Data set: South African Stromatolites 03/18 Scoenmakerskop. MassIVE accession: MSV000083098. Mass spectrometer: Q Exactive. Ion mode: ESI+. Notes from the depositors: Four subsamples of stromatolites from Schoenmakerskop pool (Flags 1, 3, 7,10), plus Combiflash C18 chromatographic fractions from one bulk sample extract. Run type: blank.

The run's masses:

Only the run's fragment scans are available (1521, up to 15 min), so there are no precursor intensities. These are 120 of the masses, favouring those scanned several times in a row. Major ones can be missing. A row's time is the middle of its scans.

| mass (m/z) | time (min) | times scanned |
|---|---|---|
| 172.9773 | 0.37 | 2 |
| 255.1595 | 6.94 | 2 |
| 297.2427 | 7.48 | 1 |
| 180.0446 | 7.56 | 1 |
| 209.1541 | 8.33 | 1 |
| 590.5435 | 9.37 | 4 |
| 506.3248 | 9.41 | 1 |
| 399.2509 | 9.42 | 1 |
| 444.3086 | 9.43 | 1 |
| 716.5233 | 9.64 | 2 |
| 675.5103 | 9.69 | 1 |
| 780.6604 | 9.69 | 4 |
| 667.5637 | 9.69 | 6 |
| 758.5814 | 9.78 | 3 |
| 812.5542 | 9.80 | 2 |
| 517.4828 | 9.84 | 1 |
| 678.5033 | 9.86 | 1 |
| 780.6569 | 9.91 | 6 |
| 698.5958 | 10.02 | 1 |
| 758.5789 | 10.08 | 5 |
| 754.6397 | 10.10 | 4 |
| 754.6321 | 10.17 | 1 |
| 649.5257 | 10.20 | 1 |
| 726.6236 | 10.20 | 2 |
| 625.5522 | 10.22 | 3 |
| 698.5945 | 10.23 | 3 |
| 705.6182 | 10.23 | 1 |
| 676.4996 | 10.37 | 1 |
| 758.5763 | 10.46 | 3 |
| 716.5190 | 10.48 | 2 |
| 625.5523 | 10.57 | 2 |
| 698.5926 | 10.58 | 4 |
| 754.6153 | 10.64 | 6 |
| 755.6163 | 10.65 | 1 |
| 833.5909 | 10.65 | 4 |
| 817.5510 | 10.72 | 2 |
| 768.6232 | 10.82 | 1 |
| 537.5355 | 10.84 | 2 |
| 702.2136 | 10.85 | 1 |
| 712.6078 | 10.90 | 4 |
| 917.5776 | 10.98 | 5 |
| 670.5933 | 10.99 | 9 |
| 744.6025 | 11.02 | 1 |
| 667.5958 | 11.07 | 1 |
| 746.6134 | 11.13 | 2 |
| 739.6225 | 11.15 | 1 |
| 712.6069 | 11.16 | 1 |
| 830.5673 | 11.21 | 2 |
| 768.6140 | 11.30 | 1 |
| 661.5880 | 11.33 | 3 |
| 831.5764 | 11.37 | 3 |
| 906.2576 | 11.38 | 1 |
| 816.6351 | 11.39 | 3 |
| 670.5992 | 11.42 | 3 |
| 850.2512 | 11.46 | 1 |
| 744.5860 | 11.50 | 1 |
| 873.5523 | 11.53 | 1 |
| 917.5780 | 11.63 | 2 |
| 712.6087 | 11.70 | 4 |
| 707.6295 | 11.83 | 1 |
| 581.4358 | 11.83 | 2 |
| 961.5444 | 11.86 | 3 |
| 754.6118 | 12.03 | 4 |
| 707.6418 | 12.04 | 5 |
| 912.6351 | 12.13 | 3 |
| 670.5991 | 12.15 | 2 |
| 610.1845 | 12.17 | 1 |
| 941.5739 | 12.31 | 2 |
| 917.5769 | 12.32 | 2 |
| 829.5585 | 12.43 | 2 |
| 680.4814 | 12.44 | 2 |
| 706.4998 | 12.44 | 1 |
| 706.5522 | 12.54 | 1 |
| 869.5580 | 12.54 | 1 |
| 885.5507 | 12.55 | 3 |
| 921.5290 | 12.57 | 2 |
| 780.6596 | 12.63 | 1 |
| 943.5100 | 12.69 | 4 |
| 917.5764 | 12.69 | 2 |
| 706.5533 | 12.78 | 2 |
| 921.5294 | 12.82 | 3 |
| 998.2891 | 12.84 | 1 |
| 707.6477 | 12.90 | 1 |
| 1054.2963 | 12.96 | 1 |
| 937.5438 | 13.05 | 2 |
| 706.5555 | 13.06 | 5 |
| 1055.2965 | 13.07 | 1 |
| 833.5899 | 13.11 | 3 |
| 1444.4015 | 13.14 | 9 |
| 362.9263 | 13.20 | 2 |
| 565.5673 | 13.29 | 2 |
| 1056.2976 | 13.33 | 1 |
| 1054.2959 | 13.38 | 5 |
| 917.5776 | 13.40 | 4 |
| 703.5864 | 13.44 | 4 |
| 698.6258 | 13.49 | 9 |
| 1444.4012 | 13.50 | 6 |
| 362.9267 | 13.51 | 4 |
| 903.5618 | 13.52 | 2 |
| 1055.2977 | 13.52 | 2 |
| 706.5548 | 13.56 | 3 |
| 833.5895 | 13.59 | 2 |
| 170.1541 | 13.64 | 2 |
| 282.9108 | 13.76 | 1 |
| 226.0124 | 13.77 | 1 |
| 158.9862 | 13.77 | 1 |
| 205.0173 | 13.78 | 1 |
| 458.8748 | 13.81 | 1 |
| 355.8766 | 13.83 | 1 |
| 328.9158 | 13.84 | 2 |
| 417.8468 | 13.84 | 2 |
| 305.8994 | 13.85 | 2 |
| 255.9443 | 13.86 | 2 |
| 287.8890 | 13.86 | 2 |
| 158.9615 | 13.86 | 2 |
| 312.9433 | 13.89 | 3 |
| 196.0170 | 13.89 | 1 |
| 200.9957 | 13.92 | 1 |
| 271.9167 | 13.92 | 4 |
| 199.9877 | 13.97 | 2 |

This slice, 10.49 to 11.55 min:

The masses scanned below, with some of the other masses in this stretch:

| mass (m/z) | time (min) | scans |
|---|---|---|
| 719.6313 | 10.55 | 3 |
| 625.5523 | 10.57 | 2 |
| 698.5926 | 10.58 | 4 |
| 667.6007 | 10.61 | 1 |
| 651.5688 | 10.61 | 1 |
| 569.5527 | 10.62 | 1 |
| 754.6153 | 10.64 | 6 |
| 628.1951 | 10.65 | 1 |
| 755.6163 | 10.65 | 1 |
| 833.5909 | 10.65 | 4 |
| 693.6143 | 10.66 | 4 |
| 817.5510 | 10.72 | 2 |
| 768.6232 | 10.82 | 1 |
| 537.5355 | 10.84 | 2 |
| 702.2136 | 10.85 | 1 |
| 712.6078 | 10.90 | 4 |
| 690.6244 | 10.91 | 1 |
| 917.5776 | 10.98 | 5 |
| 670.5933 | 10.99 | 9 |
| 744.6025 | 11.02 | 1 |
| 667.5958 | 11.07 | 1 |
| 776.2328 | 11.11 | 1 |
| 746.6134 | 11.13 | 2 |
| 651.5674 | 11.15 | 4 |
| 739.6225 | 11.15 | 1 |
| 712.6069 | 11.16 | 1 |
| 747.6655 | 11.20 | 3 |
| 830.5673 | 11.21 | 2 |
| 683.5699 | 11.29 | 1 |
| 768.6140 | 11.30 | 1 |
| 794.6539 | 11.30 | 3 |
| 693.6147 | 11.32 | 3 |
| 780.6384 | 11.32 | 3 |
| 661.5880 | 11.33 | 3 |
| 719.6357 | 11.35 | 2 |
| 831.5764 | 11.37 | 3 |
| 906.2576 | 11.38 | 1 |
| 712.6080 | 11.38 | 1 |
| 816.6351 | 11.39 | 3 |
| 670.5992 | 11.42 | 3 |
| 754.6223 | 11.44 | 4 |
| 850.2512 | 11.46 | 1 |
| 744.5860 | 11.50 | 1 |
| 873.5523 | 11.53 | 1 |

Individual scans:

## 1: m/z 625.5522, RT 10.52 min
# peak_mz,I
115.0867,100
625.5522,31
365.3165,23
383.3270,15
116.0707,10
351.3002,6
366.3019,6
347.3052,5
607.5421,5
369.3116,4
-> Assigned ions: 383.3270 C22H43N2O3+, 366.3019 C22H40NO3+, 365.3165 C22H41N2O2+, 351.3002 C21H39N2O2+, 116.0707 C5H10NO2+, 115.0867 C5H11N2O+. Ion C37H73N2O5+, likely [M+H]+ of C37H72N2O5; structure open. Confidence 0.99.
Chance of each structure for C37H72N2O5 [M+H]+: Ornithine-containing lipid, CC(C)CCCCCCCCCCCC(=O)OC(CCCCCCCCCCCC(C)C)CC(=O)NC(CCCN)C(=O)O, p=0.14; CCCCCCCCCCCCCCCC(=O)OC(CCCCCCCC)CCCCCCC(=O)NC(CCCN)C(=O)O, p=0.04; none of these, p=0.82

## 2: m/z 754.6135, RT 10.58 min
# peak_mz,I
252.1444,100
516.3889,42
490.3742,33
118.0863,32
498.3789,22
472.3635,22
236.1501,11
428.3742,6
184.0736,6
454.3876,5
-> By mass alone: 118.0863 C5H12NO2+. Formula candidates: C44H85NO6P+ 0.34; C44H84NO8+ 0.14. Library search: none.

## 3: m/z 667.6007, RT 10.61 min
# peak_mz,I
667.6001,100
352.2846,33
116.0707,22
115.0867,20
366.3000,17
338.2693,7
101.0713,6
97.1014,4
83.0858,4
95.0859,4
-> Peaks explained: 352.2846 C21H38NO3+, 116.0707 C5H10NO2+. Tentative composition C40H79N2O5+. Confidence 0.56.

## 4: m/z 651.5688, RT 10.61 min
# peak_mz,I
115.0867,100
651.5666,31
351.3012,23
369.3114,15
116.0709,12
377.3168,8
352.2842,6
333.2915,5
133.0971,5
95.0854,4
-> Assigned product ions: 377.3168 C23H41N2O2+, 369.3114 C21H41N2O3+, 352.2842 C21H38NO3+, 333.2915 C21H37N2O+, 116.0709 C5H10NO2+, 115.0867 C5H11N2O+. Ion C39H75N2O5+, likely [M+H]+ of C39H74N2O5; structure open. Confidence 0.98. Likely class: Carboxylic acids and derivatives.
Chance of each structure for C39H74N2O5 [M+H]+: CCCCCCCCC=CCCCCCCCC(=O)OC(CCCCCCCCCCCCC)CC(=O)NC(CCCN)C(=O)O (in silico), p=0.09; CCCCCCCCC=CCCCCCCCC(=O)OC(CCCCCCCC)CCCCCCC(=O)NC(CCCN)C(=O)O, p=0.07; none of these, p=0.84

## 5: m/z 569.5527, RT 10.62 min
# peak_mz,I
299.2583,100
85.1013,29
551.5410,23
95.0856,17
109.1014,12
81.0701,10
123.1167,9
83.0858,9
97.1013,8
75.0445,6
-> Neutral losses: H2O to 551.5410. Tentative composition C36H73O4+. Confidence 0.81.

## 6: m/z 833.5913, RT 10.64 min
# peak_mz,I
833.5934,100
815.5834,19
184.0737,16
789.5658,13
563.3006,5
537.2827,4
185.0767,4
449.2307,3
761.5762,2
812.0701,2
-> Neutral losses: H2O to 815.5834. No formula scored well. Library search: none.

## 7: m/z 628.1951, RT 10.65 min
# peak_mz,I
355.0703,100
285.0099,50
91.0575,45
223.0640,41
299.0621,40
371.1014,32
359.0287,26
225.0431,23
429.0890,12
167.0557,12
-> Reads as siloxane background ion. Confidence 0.95.

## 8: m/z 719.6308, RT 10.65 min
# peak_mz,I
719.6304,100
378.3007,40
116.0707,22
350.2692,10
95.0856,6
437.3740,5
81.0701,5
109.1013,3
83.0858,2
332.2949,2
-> Tentative composition C44H83N2O5+. Confidence 0.52.

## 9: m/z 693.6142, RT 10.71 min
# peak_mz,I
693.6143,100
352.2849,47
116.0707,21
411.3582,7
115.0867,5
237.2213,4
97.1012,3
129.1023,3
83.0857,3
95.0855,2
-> Ion C42H81N2O5+, likely [M+H]+ of C42H80N2O5; structure open. This scan alone may not settle the call. Confidence 0.78.
Chance of each structure for C42H80N2O5 [M+H]+: CCCCCCCCC=CCCCCCCCC(=O)OC(CCCCCCCCCC)CCCCCCCC(=O)NC(CCCN)C(=O)O, p=0.10; CCCCCCCCC=CCCCCCCCC(=O)OC(CCCCCCCCCCCCCCCC)CC(=O)NC(CCCN)C(=O)O (in silico), p=0.05; CCCCCCCCCCCCCCCC(CC(=O)NC(CCCN)C(=O)O)OC(=O)CCCCCCCCCC1CC1CCCCCC, p=0.03; none of these, p=0.82

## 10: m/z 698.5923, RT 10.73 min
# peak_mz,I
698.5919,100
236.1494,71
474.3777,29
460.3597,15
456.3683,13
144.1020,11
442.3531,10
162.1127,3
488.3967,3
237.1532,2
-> Assigned ions: 474.3777 C26H52NO6+, 236.1494 C10H22NO5+. [M+H]+ of DGTS 31:0, C41H79NO7 (rule-based lipid annotation). Sum composition; the individual chains are not resolved.

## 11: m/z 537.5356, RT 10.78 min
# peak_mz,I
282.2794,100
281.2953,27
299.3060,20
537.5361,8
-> Peaks explained: 299.3060 C18H39N2O+, 282.2794 C18H36NO+, 281.2953 C18H37N2+. [M+H]+ of C34H68N2O2; probably N-[2-(hexadecanoylamino)ethyl]hexadecanamide, CCCCCCCCCCCCCCCC(=O)NCCNC(=O)CCCCCCCCCCCCCCC or a near isomer. Confidence 0.73.

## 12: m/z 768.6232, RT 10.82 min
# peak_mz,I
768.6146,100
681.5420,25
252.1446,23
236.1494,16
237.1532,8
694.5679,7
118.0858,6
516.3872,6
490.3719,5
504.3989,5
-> By mass alone: 118.0858 C5H12NO2+. No formula scored well. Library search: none.

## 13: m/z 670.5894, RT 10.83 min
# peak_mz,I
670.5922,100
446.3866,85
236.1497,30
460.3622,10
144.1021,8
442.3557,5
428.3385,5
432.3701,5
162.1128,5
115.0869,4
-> Tentative composition C40H80NO6+. Confidence 0.89.

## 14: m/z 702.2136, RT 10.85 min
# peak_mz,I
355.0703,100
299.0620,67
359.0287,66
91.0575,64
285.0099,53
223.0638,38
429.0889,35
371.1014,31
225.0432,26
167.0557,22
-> Reads as siloxane background ion. Confidence 0.95.

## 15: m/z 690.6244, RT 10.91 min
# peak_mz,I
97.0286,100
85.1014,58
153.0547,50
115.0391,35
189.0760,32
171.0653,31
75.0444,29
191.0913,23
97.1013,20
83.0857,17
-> By mass alone: 97.1013 C7H13+, 85.1014 C6H13+, 83.0857 C6H11+, 75.0444 C3H7O2+. No formula scored well. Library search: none.

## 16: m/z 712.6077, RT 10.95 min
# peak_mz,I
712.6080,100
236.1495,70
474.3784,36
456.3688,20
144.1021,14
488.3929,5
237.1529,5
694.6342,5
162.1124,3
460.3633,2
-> Fragments: 488.3929 C27H54NO6+, 474.3784 C26H52NO6+, 456.3688 C26H50NO5+, 236.1495 C10H22NO5+, 162.1124 C7H16NO3+, 144.1021 C7H14NO2+. Lipid: DGTS 32:0 (C42H81NO7, [M+H]+). Sum composition; the individual chains are not resolved.

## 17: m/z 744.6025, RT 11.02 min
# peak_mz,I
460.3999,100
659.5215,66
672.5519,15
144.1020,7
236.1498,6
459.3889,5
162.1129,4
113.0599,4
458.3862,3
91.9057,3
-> Formula candidates: C42H82NO9+ 0.42. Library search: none.

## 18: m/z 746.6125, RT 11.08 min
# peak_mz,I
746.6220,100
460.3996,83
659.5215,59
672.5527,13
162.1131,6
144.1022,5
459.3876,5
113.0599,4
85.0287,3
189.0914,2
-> Formula candidates: C42H85NO7P+ 0.13. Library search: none.

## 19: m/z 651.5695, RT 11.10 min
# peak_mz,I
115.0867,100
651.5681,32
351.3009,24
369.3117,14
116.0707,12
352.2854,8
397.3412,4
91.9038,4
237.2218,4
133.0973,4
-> Assigned ions: 369.3117 C21H41N2O3+, 351.3009 C21H39N2O2+, 116.0707 C5H10NO2+, 115.0867 C5H11N2O+. Ion C39H75N2O5+, likely [M+H]+ of C39H74N2O5; structure open. Confidence 0.98.
Chance of each structure for C39H74N2O5 [M+H]+: CCCCCCCCC=CCCCCCCCC(=O)OC(CCCCCCCCCCCCC)CC(=O)NC(CCCN)C(=O)O (in silico), p=0.09; CCCCCCCCC=CCCCCCCCC(=O)OC(CCCCCCCC)CCCCCCC(=O)NC(CCCN)C(=O)O, p=0.07; none of these, p=0.84

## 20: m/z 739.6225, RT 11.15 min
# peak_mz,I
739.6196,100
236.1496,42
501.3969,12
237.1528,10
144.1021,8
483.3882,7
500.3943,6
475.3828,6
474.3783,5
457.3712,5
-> Tentative composition C43H83N2O7+. Another ion of the same compound would help confirm this. Confidence 0.58.

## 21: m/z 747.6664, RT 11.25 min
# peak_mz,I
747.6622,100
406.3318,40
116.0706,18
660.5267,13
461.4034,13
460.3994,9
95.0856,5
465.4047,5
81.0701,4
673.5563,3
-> By mass alone: 116.0706 C5H10NO2+. No formula scored well. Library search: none.

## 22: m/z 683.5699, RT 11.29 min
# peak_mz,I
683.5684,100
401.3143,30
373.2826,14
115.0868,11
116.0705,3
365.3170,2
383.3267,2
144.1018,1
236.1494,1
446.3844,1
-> Ion C41H76N2NaO4+, likely [M+Na]+ of C41H76N2O4; structure open. Another ion of the same compound would help confirm this. Confidence 0.74.

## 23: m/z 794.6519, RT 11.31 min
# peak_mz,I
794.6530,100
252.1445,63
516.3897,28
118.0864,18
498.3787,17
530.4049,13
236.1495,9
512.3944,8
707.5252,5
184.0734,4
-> Fragment formulas: 530.4049 C29H56NO7+, 516.3897 C28H54NO7+, 498.3787 C28H52NO6+, 252.1445 C10H22NO6+, 236.1495 C10H22NO5+, 118.0864 C5H12NO2+. Tentative composition C47H88NO8+. Confidence 0.56.

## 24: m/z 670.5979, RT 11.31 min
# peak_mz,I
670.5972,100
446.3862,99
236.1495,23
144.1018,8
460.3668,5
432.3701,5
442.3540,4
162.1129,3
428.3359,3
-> Fragment formulas: 460.3668 C25H50NO6+, 446.3862 C25H52NO5+, 236.1495 C10H22NO5+, 144.1018 C7H14NO2+. Tentative composition C40H80NO6+. Confidence 0.89.

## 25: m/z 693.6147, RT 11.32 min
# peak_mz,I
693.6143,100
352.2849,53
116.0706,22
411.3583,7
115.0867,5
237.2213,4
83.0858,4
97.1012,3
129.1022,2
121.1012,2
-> Ion C42H81N2O5+, likely [M+H]+ of C42H80N2O5; structure open. This scan alone may not settle the call. Confidence 0.77.
Chance of each structure for C42H80N2O5 [M+H]+: CCCCCCCCC=CCCCCCCCC(=O)OC(CCCCCCCCCC)CCCCCCCC(=O)NC(CCCN)C(=O)O, p=0.10; CCCCCCCCC=CCCCCCCCC(=O)OC(CCCCCCCCCCCCCCCC)CC(=O)NC(CCCN)C(=O)O (in silico), p=0.05; CCCCCCCCCCCCCCCC(CC(=O)NC(CCCN)C(=O)O)OC(=O)CCCCCCCCCC1CC1CCCCCC, p=0.03; none of these, p=0.82

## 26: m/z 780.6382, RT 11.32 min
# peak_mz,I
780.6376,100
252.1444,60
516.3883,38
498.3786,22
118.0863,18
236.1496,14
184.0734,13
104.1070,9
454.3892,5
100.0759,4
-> By mass alone: 118.0863 C5H12NO2+, 104.1070 C5H14NO+. No formula scored well. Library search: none.

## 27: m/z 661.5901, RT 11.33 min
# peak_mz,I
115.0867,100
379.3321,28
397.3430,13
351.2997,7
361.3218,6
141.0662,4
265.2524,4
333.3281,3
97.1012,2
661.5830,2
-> Appears at about the same time as scan 22, and the two masses fit one molecule, C41H76N2O4, as [M+Na]+ there and [M+H]+ here. The ion is then C41H77N2O4+.
Chance of each structure for C41H76N2O4 [M+H]+: CCCCCCCCC=CCCCCCCCC(=O)OC(CCCCCCCCCCCCCCC)CC(=O)NC1CCCNC1=O (in silico), p=0.12; none of these, p=0.88

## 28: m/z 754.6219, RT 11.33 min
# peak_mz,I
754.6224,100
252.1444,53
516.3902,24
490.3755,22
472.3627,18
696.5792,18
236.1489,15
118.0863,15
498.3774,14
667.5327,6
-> Tentative composition C44H84NO8+. This scan alone may not settle the call. Confidence 0.84.

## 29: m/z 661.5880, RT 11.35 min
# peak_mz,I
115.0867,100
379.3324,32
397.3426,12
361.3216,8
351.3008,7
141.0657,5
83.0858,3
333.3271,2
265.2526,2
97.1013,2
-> Comes out with scan 22, and the two masses fit one molecule, C41H76N2O4, as [M+Na]+ there and [M+H]+ here. So this ion is probably C41H77N2O4+.
Chance of each structure for C41H76N2O4 [M+H]+: CCCCCCCCC=CCCCCCCCC(=O)OC(CCCCCCCCCCCCCCC)CC(=O)NC1CCCNC1=O (in silico), p=0.12; none of these, p=0.88

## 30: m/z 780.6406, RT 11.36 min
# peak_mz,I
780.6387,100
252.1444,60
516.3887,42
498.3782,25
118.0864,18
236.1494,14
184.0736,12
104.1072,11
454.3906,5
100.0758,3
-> By mass alone: 118.0864 C5H12NO2+, 104.1072 C5H14NO+. No formula scored well. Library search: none.

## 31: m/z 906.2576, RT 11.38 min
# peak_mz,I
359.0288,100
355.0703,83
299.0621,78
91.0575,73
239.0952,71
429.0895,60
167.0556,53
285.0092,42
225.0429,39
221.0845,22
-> Reads as siloxane background ion. Confidence 0.95.

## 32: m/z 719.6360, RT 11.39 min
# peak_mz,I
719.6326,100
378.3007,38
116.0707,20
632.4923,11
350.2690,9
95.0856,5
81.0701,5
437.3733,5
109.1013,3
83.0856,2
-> By mass alone: 116.0707 C5H10NO2+, 83.0856 C6H11+. No formula scored well. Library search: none.

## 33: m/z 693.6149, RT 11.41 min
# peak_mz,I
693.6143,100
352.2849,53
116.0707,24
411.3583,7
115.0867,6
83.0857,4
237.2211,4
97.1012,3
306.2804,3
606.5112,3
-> Ion C42H81N2O5+, likely [M+H]+ of C42H80N2O5; structure open. This scan alone may not settle the call. Confidence 0.82.
Chance of each structure for C42H80N2O5 [M+H]+: CCCCCCCCC=CCCCCCCCC(=O)OC(CCCCCCCCCC)CCCCCCCC(=O)NC(CCCN)C(=O)O, p=0.12; CCCCCCCCC=CCCCCCCCC(=O)OC(CCCCCCCCCCCCCCCC)CC(=O)NC(CCCN)C(=O)O (in silico), p=0.05; CCCCCCCCCCCCCCCC(CC(=O)NC(CCCN)C(=O)O)OC(=O)CCCCCCCCCC1CC1CCCCCC, p=0.04; none of these, p=0.79

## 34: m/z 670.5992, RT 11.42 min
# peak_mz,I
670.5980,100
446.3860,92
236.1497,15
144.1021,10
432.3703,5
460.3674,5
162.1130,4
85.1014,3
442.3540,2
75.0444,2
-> Assigned product ions: 446.3860 C25H52NO5+, 236.1497 C10H22NO5+. Tentative composition C40H80NO6+. Confidence 0.89.

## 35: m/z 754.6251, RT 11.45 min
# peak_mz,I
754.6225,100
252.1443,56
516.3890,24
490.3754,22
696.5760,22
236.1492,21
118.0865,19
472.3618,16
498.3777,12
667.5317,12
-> By mass alone: 118.0865 C5H12NO2+. Formula candidates: C44H84NO8+ 0.11. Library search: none.

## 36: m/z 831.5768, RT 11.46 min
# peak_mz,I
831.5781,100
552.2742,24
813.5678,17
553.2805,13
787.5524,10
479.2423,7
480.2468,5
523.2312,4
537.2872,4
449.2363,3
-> Neutral losses: H2O to 813.5678. No formula scored well. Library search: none.

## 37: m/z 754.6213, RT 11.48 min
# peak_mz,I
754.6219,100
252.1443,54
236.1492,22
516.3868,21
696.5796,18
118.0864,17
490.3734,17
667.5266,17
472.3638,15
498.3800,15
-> Tentative composition C44H84NO8+. This scan alone may not settle the call. Confidence 0.72.

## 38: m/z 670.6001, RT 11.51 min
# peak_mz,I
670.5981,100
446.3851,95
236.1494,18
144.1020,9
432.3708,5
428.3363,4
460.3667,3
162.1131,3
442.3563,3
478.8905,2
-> Peaks explained: 446.3851 C25H52NO5+, 432.3708 C24H50NO5+, 236.1494 C10H22NO5+, 144.1020 C7H14NO2+. Tentative composition C40H80NO6+. Confidence 0.89.

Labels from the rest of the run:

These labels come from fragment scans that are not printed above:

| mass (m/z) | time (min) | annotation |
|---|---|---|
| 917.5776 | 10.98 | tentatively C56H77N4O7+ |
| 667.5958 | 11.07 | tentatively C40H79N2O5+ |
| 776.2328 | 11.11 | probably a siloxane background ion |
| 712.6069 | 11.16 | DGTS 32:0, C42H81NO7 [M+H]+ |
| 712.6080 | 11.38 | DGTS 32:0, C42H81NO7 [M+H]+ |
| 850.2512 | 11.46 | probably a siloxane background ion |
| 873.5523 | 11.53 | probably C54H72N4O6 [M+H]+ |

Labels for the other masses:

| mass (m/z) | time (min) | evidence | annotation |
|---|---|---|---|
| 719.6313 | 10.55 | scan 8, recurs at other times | tentatively C44H83N2O5+ (perhaps background, or a peak's tail) |
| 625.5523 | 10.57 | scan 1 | probably C37H72N2O5 [M+H]+ |
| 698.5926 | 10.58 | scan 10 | DGTS 31:0, C41H79NO7 [M+H]+ |
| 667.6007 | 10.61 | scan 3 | tentatively C40H79N2O5+ |
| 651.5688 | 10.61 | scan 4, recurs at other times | probably C39H74N2O5 [M+H]+ (perhaps background, or a peak's tail) |
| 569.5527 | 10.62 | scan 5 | tentatively C36H73O4+ |
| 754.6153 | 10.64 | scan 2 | unknown |
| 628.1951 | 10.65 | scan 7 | probably a siloxane background ion |
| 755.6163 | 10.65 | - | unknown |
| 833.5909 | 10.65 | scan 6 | unknown |
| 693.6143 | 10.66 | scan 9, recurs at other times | probably C42H80N2O5 [M+H]+ (perhaps background, or a peak's tail) |
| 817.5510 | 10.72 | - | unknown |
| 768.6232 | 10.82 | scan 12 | unknown |
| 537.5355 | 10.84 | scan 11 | likely N-[2-(hexadecanoylamino)ethyl]hexadecanamide or an isomer, C34H68N2O2 [M+H]+, usually a lab contaminant |
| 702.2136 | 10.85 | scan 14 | probably a siloxane background ion |
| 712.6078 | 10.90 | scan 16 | DGTS 32:0, C42H81NO7 [M+H]+ |
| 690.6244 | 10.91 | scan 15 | unknown |
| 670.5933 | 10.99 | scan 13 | tentatively C40H80NO6+ |
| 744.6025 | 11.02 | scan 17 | unknown |
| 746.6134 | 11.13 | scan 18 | unknown |
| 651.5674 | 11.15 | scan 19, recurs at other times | probably C39H74N2O5 [M+H]+ (perhaps background, or a peak's tail) |
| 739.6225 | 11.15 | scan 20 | tentatively C43H83N2O7+ |
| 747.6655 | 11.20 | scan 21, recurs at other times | unknown (perhaps background, or a peak's tail) |
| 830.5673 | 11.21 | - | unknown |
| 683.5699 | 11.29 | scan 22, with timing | probably [M+Na]+ of the molecule that gives 661.5880 (C41H76N2O4) |
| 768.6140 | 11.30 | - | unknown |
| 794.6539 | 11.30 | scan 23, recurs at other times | tentatively C47H88NO8+ (perhaps background, or a peak's tail) |
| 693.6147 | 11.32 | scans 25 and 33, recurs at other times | probably C42H80N2O5 [M+H]+ (perhaps background, or a peak's tail) |
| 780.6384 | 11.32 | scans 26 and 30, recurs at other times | unknown (perhaps background, or a peak's tail) |
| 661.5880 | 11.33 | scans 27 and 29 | probably C41H76N2O4 [M+H]+ |
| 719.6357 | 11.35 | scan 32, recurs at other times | unknown (perhaps background, or a peak's tail) |
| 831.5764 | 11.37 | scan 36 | unknown |
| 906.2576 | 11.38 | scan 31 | probably a siloxane background ion |
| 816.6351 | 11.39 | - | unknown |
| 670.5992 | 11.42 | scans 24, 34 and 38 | tentatively C40H80NO6+ |
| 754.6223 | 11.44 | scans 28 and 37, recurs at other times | tentatively C44H84NO8+ (perhaps background, or a peak's tail) |
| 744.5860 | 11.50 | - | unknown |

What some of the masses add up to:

- At 11.33 min, 2 masses probably come from one molecule, C41H76N2O4: 661.5880 [M+H]+ and 683.5699 [M+Na]+.